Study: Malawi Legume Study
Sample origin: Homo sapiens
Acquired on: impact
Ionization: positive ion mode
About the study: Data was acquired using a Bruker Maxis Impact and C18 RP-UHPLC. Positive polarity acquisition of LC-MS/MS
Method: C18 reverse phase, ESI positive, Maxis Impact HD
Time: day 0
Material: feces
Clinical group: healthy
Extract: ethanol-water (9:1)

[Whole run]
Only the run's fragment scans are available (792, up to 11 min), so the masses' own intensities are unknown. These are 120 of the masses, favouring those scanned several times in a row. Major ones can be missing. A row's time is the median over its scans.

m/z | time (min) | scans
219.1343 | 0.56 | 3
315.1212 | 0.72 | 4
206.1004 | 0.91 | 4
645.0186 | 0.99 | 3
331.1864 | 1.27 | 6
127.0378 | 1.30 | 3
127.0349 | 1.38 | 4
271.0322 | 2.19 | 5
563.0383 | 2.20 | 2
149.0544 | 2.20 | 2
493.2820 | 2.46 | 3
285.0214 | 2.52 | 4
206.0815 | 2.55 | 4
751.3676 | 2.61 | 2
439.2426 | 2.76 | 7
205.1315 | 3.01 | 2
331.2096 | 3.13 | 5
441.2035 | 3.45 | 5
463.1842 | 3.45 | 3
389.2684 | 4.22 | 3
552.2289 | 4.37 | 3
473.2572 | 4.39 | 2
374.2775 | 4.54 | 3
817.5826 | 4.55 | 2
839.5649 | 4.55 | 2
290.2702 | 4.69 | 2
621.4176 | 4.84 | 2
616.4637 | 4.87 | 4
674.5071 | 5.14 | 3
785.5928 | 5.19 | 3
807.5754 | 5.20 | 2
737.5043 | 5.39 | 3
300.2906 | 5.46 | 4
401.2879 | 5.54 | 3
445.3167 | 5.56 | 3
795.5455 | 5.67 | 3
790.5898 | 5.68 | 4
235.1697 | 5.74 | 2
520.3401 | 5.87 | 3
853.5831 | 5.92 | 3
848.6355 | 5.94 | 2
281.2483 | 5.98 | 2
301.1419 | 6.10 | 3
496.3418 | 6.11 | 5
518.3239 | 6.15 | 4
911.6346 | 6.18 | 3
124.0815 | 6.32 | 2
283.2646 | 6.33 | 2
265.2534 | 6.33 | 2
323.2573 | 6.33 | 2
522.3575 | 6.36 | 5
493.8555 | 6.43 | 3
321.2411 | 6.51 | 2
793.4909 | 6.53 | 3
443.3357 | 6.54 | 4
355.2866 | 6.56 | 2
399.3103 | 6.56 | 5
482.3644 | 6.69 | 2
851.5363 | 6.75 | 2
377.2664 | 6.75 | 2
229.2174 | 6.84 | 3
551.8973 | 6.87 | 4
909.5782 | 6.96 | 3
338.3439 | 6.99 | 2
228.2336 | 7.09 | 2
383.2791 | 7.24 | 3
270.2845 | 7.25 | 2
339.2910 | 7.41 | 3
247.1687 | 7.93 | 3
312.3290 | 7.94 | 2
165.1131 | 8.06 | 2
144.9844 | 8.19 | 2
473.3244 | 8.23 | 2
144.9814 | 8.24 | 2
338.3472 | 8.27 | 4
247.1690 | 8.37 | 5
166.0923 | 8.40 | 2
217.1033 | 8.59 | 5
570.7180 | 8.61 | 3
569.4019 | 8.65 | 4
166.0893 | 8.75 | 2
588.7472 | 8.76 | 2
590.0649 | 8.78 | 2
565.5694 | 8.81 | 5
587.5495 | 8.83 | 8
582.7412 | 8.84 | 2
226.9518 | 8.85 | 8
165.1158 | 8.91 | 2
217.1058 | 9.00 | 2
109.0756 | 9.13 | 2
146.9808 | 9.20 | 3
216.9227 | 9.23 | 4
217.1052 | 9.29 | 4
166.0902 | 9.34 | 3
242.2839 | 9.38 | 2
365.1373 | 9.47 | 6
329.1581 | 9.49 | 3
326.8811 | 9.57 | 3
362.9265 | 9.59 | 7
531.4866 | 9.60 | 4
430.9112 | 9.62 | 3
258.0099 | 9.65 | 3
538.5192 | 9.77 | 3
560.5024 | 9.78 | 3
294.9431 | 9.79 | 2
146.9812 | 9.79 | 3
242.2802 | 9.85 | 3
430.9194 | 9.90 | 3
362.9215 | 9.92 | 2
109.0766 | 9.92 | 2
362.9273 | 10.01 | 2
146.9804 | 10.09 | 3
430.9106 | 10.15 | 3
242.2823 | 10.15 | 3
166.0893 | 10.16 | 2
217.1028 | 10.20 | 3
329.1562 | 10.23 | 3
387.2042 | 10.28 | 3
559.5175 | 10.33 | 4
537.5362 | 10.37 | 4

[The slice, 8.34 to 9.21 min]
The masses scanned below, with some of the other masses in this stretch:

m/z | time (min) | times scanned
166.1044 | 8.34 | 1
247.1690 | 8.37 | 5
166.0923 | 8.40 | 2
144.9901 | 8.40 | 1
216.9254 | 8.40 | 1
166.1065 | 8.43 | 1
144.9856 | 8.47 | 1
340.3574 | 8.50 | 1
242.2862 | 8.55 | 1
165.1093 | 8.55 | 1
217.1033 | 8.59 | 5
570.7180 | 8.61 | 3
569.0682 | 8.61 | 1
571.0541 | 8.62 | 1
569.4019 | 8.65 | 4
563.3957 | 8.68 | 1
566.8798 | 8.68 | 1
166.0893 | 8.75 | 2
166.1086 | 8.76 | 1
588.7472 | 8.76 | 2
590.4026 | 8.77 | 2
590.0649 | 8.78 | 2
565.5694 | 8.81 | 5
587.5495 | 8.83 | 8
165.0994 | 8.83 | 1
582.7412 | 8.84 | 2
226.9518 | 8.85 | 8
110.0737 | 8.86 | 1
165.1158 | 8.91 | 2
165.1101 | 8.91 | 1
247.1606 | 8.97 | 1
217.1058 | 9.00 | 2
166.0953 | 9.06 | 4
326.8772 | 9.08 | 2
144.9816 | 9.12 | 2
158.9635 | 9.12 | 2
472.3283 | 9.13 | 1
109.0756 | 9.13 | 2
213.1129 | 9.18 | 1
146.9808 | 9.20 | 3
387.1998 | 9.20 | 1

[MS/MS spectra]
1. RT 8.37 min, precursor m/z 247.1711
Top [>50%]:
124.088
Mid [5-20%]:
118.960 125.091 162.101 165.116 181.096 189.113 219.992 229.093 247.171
Ion formula probably C16H23O2+. This scan alone may not settle the call.

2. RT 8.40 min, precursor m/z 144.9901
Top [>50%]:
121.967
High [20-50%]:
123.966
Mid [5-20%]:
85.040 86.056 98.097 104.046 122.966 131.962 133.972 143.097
Reads as inorganic or metal-containing ion.

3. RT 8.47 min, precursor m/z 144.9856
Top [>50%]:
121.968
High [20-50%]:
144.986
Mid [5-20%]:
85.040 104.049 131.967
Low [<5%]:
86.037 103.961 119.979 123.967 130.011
Formula: undetermined. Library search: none.

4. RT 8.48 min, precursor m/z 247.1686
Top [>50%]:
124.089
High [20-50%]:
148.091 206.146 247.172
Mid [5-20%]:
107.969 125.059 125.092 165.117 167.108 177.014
Ion formula probably C12H19N6+. This scan alone may not settle the call. Much of the strong signal is not assigned to this ion.

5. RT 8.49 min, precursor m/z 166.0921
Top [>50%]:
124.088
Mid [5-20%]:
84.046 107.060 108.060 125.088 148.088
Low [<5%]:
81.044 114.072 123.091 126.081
Formula: undetermined. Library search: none.

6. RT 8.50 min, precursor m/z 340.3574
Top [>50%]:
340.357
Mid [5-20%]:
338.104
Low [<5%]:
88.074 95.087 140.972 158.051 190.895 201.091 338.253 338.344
Ion formula probably C22H46NO+. This scan alone may not settle the call.

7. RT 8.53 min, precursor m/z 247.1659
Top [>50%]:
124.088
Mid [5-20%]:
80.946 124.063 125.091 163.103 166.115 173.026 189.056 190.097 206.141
Ion formula probably C11H23N2O4+.

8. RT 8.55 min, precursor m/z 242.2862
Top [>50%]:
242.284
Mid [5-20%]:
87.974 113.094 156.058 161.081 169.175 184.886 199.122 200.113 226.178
Ion formula probably C16H36N+. This scan alone may not settle the call.

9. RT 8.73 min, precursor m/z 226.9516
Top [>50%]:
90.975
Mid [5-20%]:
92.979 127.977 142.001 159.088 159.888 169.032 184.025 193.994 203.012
Reads as salt cluster ion. This scan alone may not settle the call.

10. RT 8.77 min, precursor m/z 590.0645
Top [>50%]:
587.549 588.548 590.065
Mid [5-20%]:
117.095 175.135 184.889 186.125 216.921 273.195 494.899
Reads as inorganic or metal-containing ion.

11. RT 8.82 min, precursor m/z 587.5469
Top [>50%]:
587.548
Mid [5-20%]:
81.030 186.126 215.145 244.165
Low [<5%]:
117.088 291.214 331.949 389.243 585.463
Ion formula probably C36H72N2NaO2+. This ion alone may not settle the call.

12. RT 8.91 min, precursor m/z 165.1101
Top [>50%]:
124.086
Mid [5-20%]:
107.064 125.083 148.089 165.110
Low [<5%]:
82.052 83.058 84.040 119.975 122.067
Ion formula probably C6H14N4Na+. The call may need more than this one scan.
Peak assignments:
m/z 83.058 C2H8N2Na+ (C4H6N2 lost)
m/z 124.086 C6H10N3+
m/z 165.110 C6H14N4Na+ (precursor)

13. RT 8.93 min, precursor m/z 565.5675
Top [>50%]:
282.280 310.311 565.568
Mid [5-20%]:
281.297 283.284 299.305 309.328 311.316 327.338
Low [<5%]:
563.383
Likely N-[2-(hexadecanoylamino)ethyl]octadecanamide, CCCCCCCCCCCCCCCCCC(=O)NCCNC(=O)CCCCCCCCCCCCCCC or a close isomer (C36H72N2O2, [M+H]+).
Peak assignments:
m/z 281.297 C18H37N2+
m/z 282.280 C18H36NO+
m/z 299.305 C18H39N2O+
m/z 309.328 C20H41N2+
m/z 310.311 C20H40NO+
m/z 327.338 C20H43N2O+
m/z 565.568 C36H73N2O2+ (precursor)

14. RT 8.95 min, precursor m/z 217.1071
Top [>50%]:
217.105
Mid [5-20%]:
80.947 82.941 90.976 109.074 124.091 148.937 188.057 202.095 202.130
Reads as inorganic or metal-containing ion. This scan alone may not settle the call.

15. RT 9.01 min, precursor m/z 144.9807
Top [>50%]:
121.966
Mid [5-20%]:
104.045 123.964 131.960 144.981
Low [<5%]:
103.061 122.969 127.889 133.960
Reads as inorganic or metal-containing ion.

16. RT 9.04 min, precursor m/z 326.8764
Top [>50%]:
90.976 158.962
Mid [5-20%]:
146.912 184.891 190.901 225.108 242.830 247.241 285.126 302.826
Reads as inorganic or metal-containing ion. This scan alone may not settle the call.

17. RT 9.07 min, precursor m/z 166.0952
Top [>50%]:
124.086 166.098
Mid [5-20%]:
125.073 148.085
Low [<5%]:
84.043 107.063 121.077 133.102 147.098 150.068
Mass differences fit H2O to 148.085. Candidate ion formulas, none certain: C6H13N3NaO+ 0.08. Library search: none.

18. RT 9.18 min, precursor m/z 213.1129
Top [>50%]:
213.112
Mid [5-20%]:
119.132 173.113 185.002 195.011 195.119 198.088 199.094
Ion formula probably C12H13N4+.

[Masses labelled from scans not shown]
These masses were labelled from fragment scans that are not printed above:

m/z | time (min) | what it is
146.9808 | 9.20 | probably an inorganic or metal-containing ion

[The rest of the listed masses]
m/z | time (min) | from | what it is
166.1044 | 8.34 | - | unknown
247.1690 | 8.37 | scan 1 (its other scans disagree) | tentatively C16H23O2+
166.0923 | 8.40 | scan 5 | unknown
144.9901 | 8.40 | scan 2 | probably an inorganic or metal-containing ion
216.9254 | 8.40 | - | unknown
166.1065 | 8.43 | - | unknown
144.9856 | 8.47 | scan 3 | unknown
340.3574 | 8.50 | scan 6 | tentatively C22H46NO+
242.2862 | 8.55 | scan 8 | tentatively C16H36N+
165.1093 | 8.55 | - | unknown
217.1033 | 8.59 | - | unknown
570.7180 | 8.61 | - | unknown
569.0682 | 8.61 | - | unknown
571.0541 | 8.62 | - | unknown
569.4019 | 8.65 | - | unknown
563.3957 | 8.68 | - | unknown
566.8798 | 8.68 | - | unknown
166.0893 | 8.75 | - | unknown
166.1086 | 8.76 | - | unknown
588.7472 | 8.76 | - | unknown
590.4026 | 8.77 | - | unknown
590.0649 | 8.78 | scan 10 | probably an inorganic or metal-containing ion
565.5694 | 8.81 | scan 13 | likely N-[2-(hexadecanoylamino)ethyl]octadecanamide or an isomer, C36H72N2O2 [M+H]+, usually a lab contaminant
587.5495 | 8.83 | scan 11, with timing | probably [M+Na]+ of the molecule that gives 565.5694 (likely N-[2-(hexadecanoylamino)ethyl]octadecanamide or an isomer), usually a lab contaminant
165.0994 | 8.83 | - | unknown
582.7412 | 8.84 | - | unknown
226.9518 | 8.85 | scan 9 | probably a salt cluster ion
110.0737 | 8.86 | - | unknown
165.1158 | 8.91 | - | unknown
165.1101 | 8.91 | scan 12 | tentatively C6H14N4Na+
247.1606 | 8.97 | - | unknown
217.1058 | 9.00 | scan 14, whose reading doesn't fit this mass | unknown
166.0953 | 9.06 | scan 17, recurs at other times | unknown (perhaps background, or a peak's tail)
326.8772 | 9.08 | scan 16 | probably an inorganic or metal-containing ion
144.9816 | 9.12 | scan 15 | probably an inorganic or metal-containing ion
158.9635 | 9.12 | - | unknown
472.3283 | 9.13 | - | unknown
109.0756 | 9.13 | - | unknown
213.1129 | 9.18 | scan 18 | tentatively C12H13N4+
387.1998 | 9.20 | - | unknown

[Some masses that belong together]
- At 8.81 min, 2 masses probably come from one molecule, likely N-[2-(hexadecanoylamino)ethyl]octadecanamide or an isomer (C36H72N2O2), usually a lab contaminant: 565.5694 [M+H]+ and 587.5495 [M+Na]+.